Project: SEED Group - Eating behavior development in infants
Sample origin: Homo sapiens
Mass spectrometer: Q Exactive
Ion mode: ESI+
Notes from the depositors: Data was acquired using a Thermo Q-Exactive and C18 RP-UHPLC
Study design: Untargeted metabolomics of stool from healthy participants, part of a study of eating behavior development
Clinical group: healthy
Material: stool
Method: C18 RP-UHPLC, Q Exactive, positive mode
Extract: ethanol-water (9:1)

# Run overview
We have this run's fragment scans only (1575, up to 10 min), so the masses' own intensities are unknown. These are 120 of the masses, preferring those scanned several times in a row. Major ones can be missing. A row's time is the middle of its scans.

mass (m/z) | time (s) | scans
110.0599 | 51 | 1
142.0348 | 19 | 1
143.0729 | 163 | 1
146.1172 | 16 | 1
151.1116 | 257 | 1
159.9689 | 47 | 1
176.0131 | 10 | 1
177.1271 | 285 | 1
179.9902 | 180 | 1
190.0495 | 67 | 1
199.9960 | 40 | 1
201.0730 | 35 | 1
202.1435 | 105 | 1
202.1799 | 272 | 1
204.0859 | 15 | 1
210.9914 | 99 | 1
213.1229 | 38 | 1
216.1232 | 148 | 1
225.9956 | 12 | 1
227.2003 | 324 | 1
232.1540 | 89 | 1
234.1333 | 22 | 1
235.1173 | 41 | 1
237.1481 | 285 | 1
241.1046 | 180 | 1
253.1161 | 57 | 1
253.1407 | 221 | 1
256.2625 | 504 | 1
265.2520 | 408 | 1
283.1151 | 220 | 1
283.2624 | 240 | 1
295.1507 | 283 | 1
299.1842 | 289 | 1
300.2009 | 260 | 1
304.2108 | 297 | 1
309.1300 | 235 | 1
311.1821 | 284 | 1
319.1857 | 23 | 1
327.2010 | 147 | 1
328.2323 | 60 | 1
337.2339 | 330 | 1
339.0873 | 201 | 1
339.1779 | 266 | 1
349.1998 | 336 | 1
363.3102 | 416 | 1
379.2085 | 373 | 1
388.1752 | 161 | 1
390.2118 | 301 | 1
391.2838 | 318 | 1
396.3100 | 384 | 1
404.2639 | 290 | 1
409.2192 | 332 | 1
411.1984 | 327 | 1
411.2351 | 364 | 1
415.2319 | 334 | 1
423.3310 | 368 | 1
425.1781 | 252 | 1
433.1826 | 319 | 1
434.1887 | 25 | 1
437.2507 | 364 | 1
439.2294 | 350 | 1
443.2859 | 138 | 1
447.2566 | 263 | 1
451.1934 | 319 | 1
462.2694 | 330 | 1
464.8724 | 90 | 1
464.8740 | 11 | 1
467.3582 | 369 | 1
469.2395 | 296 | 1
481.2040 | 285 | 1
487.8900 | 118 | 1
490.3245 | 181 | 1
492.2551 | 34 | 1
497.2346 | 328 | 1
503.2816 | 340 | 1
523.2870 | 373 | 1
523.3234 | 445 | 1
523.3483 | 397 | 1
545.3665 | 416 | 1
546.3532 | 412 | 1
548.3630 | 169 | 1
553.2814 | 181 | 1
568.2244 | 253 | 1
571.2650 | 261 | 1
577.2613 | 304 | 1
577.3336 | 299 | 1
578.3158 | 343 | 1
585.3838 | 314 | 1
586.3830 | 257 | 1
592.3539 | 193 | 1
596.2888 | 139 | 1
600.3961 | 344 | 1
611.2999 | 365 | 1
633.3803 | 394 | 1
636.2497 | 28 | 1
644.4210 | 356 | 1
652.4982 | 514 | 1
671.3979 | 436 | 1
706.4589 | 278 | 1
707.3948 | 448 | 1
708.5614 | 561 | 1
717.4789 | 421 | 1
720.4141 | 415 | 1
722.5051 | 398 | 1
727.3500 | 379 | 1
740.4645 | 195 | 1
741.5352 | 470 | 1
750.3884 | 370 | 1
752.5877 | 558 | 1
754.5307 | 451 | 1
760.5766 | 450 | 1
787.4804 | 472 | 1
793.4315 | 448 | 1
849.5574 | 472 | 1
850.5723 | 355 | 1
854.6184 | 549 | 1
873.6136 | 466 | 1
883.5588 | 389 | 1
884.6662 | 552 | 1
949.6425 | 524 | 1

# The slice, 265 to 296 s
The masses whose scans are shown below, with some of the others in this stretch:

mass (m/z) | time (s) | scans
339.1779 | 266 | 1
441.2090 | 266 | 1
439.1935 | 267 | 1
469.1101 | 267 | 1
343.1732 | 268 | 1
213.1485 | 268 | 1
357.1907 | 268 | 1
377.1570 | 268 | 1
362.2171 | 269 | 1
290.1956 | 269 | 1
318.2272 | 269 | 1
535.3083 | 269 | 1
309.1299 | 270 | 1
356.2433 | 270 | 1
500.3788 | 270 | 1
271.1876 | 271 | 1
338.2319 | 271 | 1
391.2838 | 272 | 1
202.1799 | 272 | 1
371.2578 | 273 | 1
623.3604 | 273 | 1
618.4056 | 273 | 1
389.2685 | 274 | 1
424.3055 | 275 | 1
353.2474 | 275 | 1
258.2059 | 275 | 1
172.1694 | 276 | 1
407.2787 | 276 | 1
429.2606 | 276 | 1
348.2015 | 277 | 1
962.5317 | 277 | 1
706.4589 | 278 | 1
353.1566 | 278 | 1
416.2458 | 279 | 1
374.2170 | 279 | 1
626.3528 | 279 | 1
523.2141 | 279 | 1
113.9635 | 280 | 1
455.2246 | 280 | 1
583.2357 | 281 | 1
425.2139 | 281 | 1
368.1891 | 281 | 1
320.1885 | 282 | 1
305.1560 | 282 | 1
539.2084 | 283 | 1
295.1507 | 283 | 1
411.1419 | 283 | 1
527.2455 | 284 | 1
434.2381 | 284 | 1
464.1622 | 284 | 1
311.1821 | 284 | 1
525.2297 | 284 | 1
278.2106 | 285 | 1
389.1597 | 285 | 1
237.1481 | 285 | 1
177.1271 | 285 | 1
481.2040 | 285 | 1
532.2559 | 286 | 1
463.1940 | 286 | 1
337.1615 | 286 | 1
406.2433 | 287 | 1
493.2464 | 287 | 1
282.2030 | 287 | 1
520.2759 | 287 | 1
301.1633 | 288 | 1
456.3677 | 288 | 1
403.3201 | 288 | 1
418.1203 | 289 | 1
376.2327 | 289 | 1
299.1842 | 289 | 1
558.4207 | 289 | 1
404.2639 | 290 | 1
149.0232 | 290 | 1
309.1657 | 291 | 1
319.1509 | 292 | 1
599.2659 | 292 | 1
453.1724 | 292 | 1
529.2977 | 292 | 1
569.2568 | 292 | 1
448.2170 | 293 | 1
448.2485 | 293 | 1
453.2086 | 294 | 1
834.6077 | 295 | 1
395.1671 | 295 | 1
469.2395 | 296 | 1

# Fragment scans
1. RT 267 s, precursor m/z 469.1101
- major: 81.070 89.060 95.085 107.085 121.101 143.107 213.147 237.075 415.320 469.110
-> Low-mass fragments fit 143.107 C8H15O2+, 121.101 C9H13+, 107.085 C8H11+, 95.085 C7H11+, 89.060 C4H9O2+, 81.070 C6H9+. Commonly read as 89.060 (polyethylene glycol unit), though other structures fit. No confident formula. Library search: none.

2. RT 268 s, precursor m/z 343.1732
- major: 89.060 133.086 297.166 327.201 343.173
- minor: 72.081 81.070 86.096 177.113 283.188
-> Low-mass fragments fit 89.060 C4H9O2+, 86.096 C5H12N+, 81.070 C6H9+, 72.081 C4H10N+. Commonly read as 89.060 (polyethylene glycol unit), though other structures fit. No confident formula. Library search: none.

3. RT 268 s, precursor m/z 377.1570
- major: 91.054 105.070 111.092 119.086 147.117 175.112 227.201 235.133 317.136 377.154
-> Precursor loses C2H4O2 to 317.136. Low-mass fragments fit 147.117 C11H15+, 119.086 C9H11+, 111.092 C6H11N2+, 105.070 C8H9+, 91.054 C7H7+. Commonly read as 91.054 (benzyl or tropylium), though other structures fit. Ranked ion formulas (unconfirmed): C18H26NaO7+ 0.20. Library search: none. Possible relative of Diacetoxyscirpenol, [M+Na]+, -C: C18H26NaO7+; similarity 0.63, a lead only.

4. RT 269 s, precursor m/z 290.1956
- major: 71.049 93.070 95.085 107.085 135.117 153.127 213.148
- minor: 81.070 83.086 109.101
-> C14H28NO5+; most likely C14H24O5 as [M+NH4]+. No structure assigned. Confidence 0.83.
Annotated peaks: 71.049 C4H7O+; 81.070 C6H9+; 83.086 C6H11+; 93.070 C7H9+; 95.085 C7H11+; 107.085 C8H11+; 109.101 C8H13+; 135.117 C10H15+; 153.127 C10H17O+; 213.148 C12H21O3+ loss of C2H7NO2

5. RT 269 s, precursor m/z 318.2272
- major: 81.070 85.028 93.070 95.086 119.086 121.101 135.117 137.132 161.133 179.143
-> C16H32NO5+; most likely C16H28O5 as [M+NH4]+. No structure assigned. This scan alone may not settle the call. Confidence 0.91.
Annotated peaks: 81.070 C6H9+; 85.028 C4H5O2+; 93.070 C7H9+; 95.086 C7H11+; 119.086 C9H11+; 121.101 C9H13+; 135.117 C10H15+; 137.132 C10H17+; 161.133 C12H17+

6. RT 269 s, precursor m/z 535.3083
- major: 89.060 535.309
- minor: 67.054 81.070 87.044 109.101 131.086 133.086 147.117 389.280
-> [M+Na]+ of C24H48O11; best candidate, uncertain: CCCCCC(=O)OCCOCCOCCOCCOCCOCCOCCOCCOCCO. This ion alone may not settle the call. Confidence 0.50.
Annotated peaks: 67.054 C5H7+; 81.070 C6H9+; 87.044 C4H7O2+; 89.060 C4H9O2+; 109.101 C8H13+; 131.086 C10H11+; 147.117 C11H15+; 535.309 C24H48NaO11+ (precursor)

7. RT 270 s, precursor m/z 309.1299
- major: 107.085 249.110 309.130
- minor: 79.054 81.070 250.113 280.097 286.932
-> Tentative composition C14H22NaO6+. Confidence 0.56.
Annotated peaks: 79.054 C6H7+; 81.070 C6H9+; 107.085 C8H11+; 249.110 C12H18NaO4+ loss of C2H4O2; 309.130 C14H22NaO6+ (precursor)

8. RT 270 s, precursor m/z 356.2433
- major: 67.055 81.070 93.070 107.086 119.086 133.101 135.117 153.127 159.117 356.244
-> A weak lead: CAR 12:2;O, C19H33NO5, [M+H]+. This scan alone may not settle the call. Confidence 0.51.
Annotated peaks: 67.055 C5H7+; 81.070 C6H9+; 93.070 C7H9+; 107.086 C8H11+; 119.086 C9H11+; 135.117 C10H15+; 153.127 C10H17O+; 159.117 C12H15+; 356.244 C19H34NO5+ (precursor)

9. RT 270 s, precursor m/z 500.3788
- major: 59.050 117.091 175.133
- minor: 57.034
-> [M+NH4]+ of C24H50O9, probably PPG (8), CC(O)COC(C)COC(C)COC(C)COC(C)COC(C)COC(C)COC(C)CO. Confidence 0.72. Class: Organooxygen compounds.
Ranked candidates for C24H50O9 [M+NH4]+: PPG (8), CC(O)COC(C)COC(C)COC(C)COC(C)COC(C)COC(C)COC(C)CO (0.72); CC(O)COC(C)COC(C)COC(C)COCC(C)OCC(C)OCC(C)OCC(C)O (0.06); other (0.22)
Annotated peaks: 57.034 C3H5O+; 59.050 C3H7O+; 117.091 C6H13O2+; 175.133 C9H19O3+

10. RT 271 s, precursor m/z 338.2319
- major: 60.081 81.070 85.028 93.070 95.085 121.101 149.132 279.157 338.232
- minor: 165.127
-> C19H32NO4+; most likely C19H31NO4 as [M+H]+. No structure assigned. Confidence 0.72. Class: Fatty Acyls.
Annotated peaks: 60.081 C3H10N+; 81.070 C6H9+; 85.028 C4H5O2+; 93.070 C7H9+; 95.085 C7H11+; 121.101 C9H13+; 149.132 C11H17+; 165.127 C11H17O+; 338.232 C19H32NO4+ (precursor)

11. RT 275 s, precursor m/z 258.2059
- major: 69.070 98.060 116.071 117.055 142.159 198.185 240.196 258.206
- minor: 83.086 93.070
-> The ion is C14H28NO3+. Confidence 0.97.
Annotated peaks: 69.070 C5H9+; 83.086 C6H11+; 93.070 C7H9+; 98.060 C5H8NO+; 116.071 C5H10NO2+; 117.055 C5H9O3+; 142.159 C9H20N+; 198.185 C12H24NO+ loss of C2H4O2; 240.196 C14H26NO2+ loss of H2O; 258.206 C14H28NO3+ (precursor)

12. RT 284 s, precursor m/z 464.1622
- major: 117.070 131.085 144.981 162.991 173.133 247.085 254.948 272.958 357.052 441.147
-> Low-mass fragments fit 173.133 C13H17+, 131.085 C10H11+, 117.070 C9H9+. No confident formula. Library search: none.

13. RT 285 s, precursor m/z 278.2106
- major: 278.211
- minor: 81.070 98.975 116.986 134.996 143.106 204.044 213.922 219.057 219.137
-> Precursor loses C3H9N to 219.137. Low-mass fragments fit 143.106 C8H15O2+, 81.070 C6H9+. No confident formula. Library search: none.

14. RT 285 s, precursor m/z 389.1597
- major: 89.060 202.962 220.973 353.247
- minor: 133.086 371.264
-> Tentative composition C16H30NaO7S+. Confidence 0.56.
Ranked candidates for C16H30O7S [M+Na]+: 1,4-di(hexan-2-yloxy)-1,4-dioxobutane-2-sulfonic acid, CCCCC(C)OC(=O)CC(C(=O)OC(C)CCCC)S(=O)(=O)O (0.10); CC(C)CC(C)OC(=O)CC(C(=O)OC(C)CC(C)C)S(=O)(=O)O (0.05); other (0.85)
Annotated peaks: 89.060 C4H9O2+; 202.962 C4H4NaO6S+; 220.973 C4H6NaO7S+

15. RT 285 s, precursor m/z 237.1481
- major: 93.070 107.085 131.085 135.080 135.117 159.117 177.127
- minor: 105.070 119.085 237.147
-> C14H21O3+; most likely C14H20O3 as [M+H]+. No structure assigned. Confidence 0.81.
Annotated peaks: 93.070 C7H9+; 105.070 C8H9+; 107.085 C8H11+; 119.085 C9H11+; 131.085 C10H11+; 135.080 C9H11O+; 135.117 C10H15+; 159.117 C12H15+ loss of C2H6O3; 177.127 C12H17O+ loss of C2H4O2; 237.147 C14H21O3+ (precursor)

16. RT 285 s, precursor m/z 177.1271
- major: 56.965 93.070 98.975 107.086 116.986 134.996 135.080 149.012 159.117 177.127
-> The ion is C12H17O+. Confidence 1.00.
Annotated peaks: 93.070 C7H9+ loss of C5H8O; 107.086 C8H11+ loss of C4H6O; 135.080 C9H11O+ loss of C3H6; 159.117 C12H15+ loss of H2O; 177.127 C12H17O+ (precursor)

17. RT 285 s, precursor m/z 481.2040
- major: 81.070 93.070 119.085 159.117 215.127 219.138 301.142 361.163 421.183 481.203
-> C22H34NaO10+; most likely C22H34O10 as [M+Na]+. No structure assigned. Confidence 0.82.
Annotated peaks: 81.070 C6H9+; 93.070 C7H9+; 119.085 C9H11+; 159.117 C12H15+; 215.127 C11H19O4+; 219.138 C14H19O2+; 301.142 C16H22NaO4+; 361.163 C18H26NaO6+; 421.183 C20H30NaO8+ loss of C2H4O2; 481.203 C22H34NaO10+ (precursor)

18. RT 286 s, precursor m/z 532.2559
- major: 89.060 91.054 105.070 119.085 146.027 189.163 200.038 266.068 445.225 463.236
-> Tentative composition C25H42NO9S+. Confidence 0.76.
Annotated peaks: 89.060 C4H9O2+; 91.054 C7H7+; 105.070 C8H9+; 119.085 C9H11+; 146.027 C5H8NO2S+; 189.163 C14H21+; 200.038 C8H10NO3S+; 266.068 C9H16NO6S+; 445.225 C22H37O7S+ loss of C3H5NO2; 463.236 C22H39O8S+ loss of C3H3NO

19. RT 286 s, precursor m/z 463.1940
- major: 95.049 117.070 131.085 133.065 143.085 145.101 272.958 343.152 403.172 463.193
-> C22H32NaO9+; most likely C22H32O9 as [M+Na]+. No structure assigned. Confidence 0.91.
Annotated peaks: 95.049 C6H7O+; 117.070 C9H9+; 131.085 C10H11+; 133.065 C9H9O+; 143.085 C11H11+; 145.101 C11H13+; 343.152 C18H24NaO5+; 403.172 C20H28NaO7+ loss of C2H4O2; 463.193 C22H32NaO9+ (precursor)

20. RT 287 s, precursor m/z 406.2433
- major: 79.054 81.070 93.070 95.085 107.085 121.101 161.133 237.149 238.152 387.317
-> C19H36NO8+; most likely C19H32O8 as [M+NH4]+. No structure assigned. Confidence 0.79.
Annotated peaks: 79.054 C6H7+; 81.070 C6H9+; 93.070 C7H9+; 95.085 C7H11+; 107.085 C8H11+; 121.101 C9H13+; 161.133 C12H17+

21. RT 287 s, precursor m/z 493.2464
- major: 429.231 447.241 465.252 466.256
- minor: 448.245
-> Precursor loses CO to 465.252, CH2O2 to 447.241, CH2O2 + H2O to 429.231. No confident formula. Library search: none.

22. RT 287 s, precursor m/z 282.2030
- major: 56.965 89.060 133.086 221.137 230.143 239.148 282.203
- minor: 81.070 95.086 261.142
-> Low-mass fragments fit 89.060 C4H9O2+, 81.070 C6H9+. Commonly read as 89.060 (polyethylene glycol unit), though other structures fit. No confident formula. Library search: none.

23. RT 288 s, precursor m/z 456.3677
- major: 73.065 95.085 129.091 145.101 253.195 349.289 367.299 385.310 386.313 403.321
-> [M+NH4]+ of C26H46O5; a weak lead is CC(O)C(O)CCC(C)C1CCC2C3C(O)CC4CC(O)CCC4(C)C3CC(O)C12C or something close to it. Confidence 0.52. Class: Steroids and steroid derivatives.
Ranked candidates for C26H46O5 [M+NH4]+: CC(O)C(O)CCC(C)C1CCC2C3C(O)CC4CC(O)CCC4(C)C3CC(O)C12C (0.22); CC(CCC(O)CCO)C1CCC2C3C(O)CC4CC(O)CCC4(C)C3CC(O)C12C (0.13); other (0.65)
Annotated peaks: 73.065 C4H9O+; 95.085 C7H11+; 129.091 C7H13O2+; 145.101 C11H13+; 367.299 C26H39O+; 385.310 C26H41O2+; 403.321 C26H43O3+ loss of 2 H2O + NH3

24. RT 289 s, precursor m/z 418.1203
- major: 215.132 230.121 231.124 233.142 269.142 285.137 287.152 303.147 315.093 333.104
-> Reads as metal adduct ion. Confidence 0.57.

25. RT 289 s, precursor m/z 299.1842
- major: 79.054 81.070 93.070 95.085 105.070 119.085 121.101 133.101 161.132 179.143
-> C16H27O5+; most likely C16H26O5 as [M+H]+. No structure assigned. Confidence 0.75.
Annotated peaks: 79.054 C6H7+; 81.070 C6H9+; 93.070 C7H9+; 95.085 C7H11+; 105.070 C8H9+; 119.085 C9H11+; 121.101 C9H13+; 161.132 C12H17+; 179.143 C12H19O+

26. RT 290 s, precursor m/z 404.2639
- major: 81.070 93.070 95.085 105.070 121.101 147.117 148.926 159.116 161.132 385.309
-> C20H38NO7+; most likely C20H34O7 as [M+NH4]+. No structure assigned. Confidence 0.79.
Annotated peaks: 81.070 C6H9+; 93.070 C7H9+; 95.085 C7H11+; 105.070 C8H9+; 121.101 C9H13+; 147.117 C11H15+; 159.116 C12H15+; 161.132 C12H17+

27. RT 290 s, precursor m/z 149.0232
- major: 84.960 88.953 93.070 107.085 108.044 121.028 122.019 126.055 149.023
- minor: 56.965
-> The ion is C8H5O3+. This scan alone may not settle the call.

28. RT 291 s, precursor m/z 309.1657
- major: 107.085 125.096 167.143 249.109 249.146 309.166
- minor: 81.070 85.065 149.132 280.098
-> Tentative composition C15H26NaO5+. This scan alone may not settle the call. Confidence 0.64.
Annotated peaks: 81.070 C6H9+; 85.065 C5H9O+; 107.085 C8H11+; 125.096 C8H13O+; 149.132 C11H17+; 167.143 C11H19O+; 249.109 C12H18NaO4+ loss of C3H8O; 249.146 C13H22NaO3+ loss of C2H4O2; 309.166 C15H26NaO5+ (precursor)

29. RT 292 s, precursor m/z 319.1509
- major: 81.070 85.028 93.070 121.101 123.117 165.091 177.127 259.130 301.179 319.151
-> C16H24NaO5+; most likely C16H24O5 as [M+Na]+. No structure assigned. Confidence 0.88.
Annotated peaks: 81.070 C6H9+; 85.028 C4H5O2+; 93.070 C7H9+; 121.101 C9H13+; 123.117 C9H15+; 165.091 C10H13O2+; 177.127 C12H17O+; 259.130 C14H20NaO3+ loss of C2H4O2; 319.151 C16H24NaO5+ (precursor)

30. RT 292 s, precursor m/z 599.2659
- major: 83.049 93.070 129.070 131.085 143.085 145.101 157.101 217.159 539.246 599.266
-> Tentative composition C27H44NaO13+. This ion alone may not settle the call. Confidence 0.62.
Annotated peaks: 83.049 C5H7O+; 93.070 C7H9+; 129.070 C10H9+; 131.085 C10H11+; 143.085 C11H11+; 145.101 C11H13+; 157.101 C12H13+; 217.159 C15H21O+; 539.246 C25H40NaO11+ loss of C2H4O2; 599.266 C27H44NaO13+ (precursor)

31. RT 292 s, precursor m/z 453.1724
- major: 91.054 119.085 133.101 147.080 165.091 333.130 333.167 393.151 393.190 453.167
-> Precursor loses C2H4O2 to 393.151. Low-mass fragments fit 119.085 C9H11+, 91.054 C7H7+. Commonly read as 91.054 (benzyl or tropylium), though other structures fit. Ranked ion formulas (unconfirmed): C20H30NaO10+ 0.31; C15H34O13P+ 0.13. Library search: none.

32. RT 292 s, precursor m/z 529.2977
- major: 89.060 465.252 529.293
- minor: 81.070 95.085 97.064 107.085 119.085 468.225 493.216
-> Low-mass fragments fit 107.085 C8H11+, 97.064 C6H9O+, 95.085 C7H11+, 89.060 C4H9O2+, 81.070 C6H9+. Commonly read as 89.060 (polyethylene glycol unit), though other structures fit. No confident formula. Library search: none.

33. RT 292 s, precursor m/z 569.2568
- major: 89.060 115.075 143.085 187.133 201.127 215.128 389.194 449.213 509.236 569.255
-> Tentative composition C26H42NaO12+. This spectrum alone may not be enough to confirm it. Confidence 0.65.
Annotated peaks: 89.060 C4H9O2+; 115.075 C6H11O2+; 143.085 C11H11+; 187.133 C10H19O3+; 201.127 C14H17O+; 215.128 C11H19O4+; 389.194 C20H30NaO6+; 449.213 C22H34NaO8+; 509.236 C24H38NaO10+ loss of C2H4O2; 569.255 C26H42NaO12+ (precursor)

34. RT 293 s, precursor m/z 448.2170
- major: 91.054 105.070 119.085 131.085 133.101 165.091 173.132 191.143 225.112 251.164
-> C20H34NO10+; most likely C20H30O10 as [M+NH4]+. No structure assigned. Confidence 0.81.
Ranked candidates for C20H30O10 [M+NH4]+: CC(=O)OC(C)CC(CC(CC1CC(OC(C)=O)CC(=O)O1)OC(C)=O)OC(C)=O (0.29); CC(=O)OCC1C(COC(C)=O)C(COC(C)=O)C(COC(C)=O)C1COC(C)=O (0.03); other (0.68)
Annotated peaks: 91.054 C7H7+; 105.070 C8H9+; 119.085 C9H11+; 131.085 C10H11+; 165.091 C10H13O2+; 173.132 C13H17+; 191.143 C13H19O+; 225.112 C12H17O4+; 251.164 C15H23O3+

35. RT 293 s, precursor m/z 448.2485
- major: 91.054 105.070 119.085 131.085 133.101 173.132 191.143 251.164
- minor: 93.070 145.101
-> Low-mass fragments fit 173.132 C13H17+, 145.101 C11H13+, 131.085 C10H11+, 119.085 C9H11+, 105.070 C8H9+, 93.070 C7H9+, 91.054 C7H7+. Commonly read as 91.054 (benzyl or tropylium), though other structures fit. No confident formula. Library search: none.

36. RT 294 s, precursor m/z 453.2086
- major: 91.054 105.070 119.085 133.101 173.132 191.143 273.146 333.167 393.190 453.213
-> Precursor loses C6H12O6 to 273.146. Low-mass fragments fit 173.132 C13H17+, 119.085 C9H11+, 105.070 C8H9+, 91.054 C7H7+. Commonly read as 91.054 (benzyl or tropylium), though other structures fit. Ranked ion formulas (unconfirmed): C21H34NaO9+ 0.23. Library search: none.

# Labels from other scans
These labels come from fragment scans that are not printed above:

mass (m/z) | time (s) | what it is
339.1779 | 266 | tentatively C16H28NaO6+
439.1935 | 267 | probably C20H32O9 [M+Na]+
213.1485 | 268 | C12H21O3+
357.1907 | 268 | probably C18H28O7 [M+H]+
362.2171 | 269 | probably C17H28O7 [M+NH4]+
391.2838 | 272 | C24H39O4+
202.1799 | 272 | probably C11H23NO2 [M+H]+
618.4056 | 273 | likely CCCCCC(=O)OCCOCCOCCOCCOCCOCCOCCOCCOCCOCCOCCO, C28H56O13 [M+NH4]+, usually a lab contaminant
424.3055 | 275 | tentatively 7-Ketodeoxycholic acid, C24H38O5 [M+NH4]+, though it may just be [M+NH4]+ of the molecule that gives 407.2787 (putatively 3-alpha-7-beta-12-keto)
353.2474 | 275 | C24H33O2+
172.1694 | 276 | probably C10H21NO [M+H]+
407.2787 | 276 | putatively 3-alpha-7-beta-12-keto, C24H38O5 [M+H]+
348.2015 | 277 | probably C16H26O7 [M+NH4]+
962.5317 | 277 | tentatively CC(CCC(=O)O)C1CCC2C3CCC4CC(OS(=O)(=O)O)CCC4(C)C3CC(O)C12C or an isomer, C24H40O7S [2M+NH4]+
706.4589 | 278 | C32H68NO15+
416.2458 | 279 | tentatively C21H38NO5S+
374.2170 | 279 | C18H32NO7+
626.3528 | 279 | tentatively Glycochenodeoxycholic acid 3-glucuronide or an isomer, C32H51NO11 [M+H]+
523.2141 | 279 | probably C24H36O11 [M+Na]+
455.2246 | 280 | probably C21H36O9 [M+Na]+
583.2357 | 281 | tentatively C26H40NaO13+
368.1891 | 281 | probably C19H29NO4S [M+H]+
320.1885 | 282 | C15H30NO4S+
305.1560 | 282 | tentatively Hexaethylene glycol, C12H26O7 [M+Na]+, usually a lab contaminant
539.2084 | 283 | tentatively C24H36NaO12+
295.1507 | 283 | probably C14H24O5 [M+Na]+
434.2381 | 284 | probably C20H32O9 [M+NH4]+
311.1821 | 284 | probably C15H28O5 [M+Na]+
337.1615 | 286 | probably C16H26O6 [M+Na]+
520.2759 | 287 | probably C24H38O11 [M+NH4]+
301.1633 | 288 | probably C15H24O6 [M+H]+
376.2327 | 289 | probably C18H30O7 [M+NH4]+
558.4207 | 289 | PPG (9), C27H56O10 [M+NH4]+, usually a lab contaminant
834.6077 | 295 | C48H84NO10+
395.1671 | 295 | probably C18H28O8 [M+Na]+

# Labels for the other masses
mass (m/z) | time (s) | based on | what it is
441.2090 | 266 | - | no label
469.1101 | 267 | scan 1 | no label
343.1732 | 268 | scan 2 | no label
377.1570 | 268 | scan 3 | no label
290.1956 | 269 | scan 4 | probably C14H24O5 [M+NH4]+
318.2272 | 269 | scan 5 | probably C16H28O5 [M+NH4]+
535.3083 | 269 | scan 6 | tentatively CCCCCC(=O)OCCOCCOCCOCCOCCOCCOCCOCCOCCO, C24H48O11 [M+Na]+, usually a lab contaminant
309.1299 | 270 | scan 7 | tentatively C14H22NaO6+
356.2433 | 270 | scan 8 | tentatively CAR 12:2;O, C19H33NO5 [M+H]+
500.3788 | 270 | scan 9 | likely PPG (8), C24H50O9 [M+NH4]+, usually a lab contaminant
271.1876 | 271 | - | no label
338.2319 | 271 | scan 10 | probably C19H31NO4 [M+H]+
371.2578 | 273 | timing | probably [M+H-2H2O]+ of the molecule that gives 407.2787 (putatively 3-alpha-7-beta-12-keto)
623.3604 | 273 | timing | probably [M+Na]+ of the molecule that gives 618.4056 (likely CCCCCC(=O)OCCOCCOCCOCCOCCOCCOCCOCCOCCOCCOCCO), usually a lab contaminant
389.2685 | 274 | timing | probably [M+H-H2O]+ of the molecule that gives 407.2787 (putatively 3-alpha-7-beta-12-keto)
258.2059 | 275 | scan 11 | C14H28NO3+
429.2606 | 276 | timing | probably [M+Na]+ of the molecule that gives 407.2787 (putatively 3-alpha-7-beta-12-keto)
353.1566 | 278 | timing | probably [M+Na]+ of the molecule that gives 348.2015 (C16H26O7)
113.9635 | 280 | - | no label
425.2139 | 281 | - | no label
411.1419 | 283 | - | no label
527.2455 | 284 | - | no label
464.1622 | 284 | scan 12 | no label
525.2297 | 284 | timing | probably [M+Na]+ of the molecule that gives 520.2759 (C24H38O11)
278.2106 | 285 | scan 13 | no label
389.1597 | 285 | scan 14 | tentatively C16H30NaO7S+
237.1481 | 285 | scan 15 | probably C14H20O3 [M+H]+
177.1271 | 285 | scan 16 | C12H17O+
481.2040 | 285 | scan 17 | probably C22H34O10 [M+Na]+
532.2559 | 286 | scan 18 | tentatively C25H42NO9S+
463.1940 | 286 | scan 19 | probably C22H32O9 [M+Na]+
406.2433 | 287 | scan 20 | probably C19H32O8 [M+NH4]+
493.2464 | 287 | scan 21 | no label
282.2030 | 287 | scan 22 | no label
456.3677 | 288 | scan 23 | tentatively CC(O)C(O)CCC(C)C1CCC2C3C(O)CC4CC(O)CCC4(C)C3CC(O)C12C or an isomer, C26H46O5 [M+NH4]+
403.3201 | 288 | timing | probably [M+H-2H2O]+ of the molecule that gives 456.3677 (C26H46O5)
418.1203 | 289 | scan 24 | probably a metal adduct ion
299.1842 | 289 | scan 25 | probably C16H26O5 [M+H]+
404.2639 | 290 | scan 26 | probably C20H34O7 [M+NH4]+
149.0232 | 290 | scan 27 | probably C8H5O3+
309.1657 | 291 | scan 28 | tentatively C15H26NaO5+
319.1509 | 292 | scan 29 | probably C16H24O5 [M+Na]+
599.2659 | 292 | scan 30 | tentatively C27H44NaO13+
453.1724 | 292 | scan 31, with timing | probably [M+Na]+ of the molecule that gives 448.2170 (C20H30O10)
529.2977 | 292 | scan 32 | no label
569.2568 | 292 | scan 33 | tentatively C26H42NaO12+
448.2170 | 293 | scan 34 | probably C20H30O10 [M+NH4]+
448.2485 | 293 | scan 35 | no label
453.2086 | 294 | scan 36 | no label
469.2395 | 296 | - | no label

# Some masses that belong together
- At 273 s, 2 masses probably come from one molecule, likely CCCCCC(=O)OCCOCCOCCOCCOCCOCCOCCOCCOCCOCCOCCO (C28H56O13), usually a lab contaminant: 618.4056 [M+NH4]+ and 623.3604 [M+Na]+.
- At 276 s, 4 masses probably come from one molecule, putatively 3-alpha-7-beta-12-keto (C24H38O5): 407.2787 [M+H]+, 429.2606 [M+Na]+, 389.2685 [M+H-H2O]+ and 371.2578 [M+H-2H2O]+.
- At 277 s, 2 masses probably come from one molecule, C16H26O7: 348.2015 [M+NH4]+ and 353.1566 [M+Na]+.
- At 287 s, 2 masses probably come from one molecule, C24H38O11: 520.2759 [M+NH4]+ and 525.2297 [M+Na]+.
- At 288 s, 2 masses probably come from one molecule, tentatively CC(O)C(O)CCC(C)C1CCC2C3C(O)CC4CC(O)CCC4(C)C3CC(O)C12C or an isomer (C26H46O5): 456.3677 [M+NH4]+ and 403.3201 [M+H-2H2O]+.
- At 293 s, 2 masses probably come from one molecule, C20H30O10: 448.2170 [M+NH4]+ and 453.1724 [M+Na]+.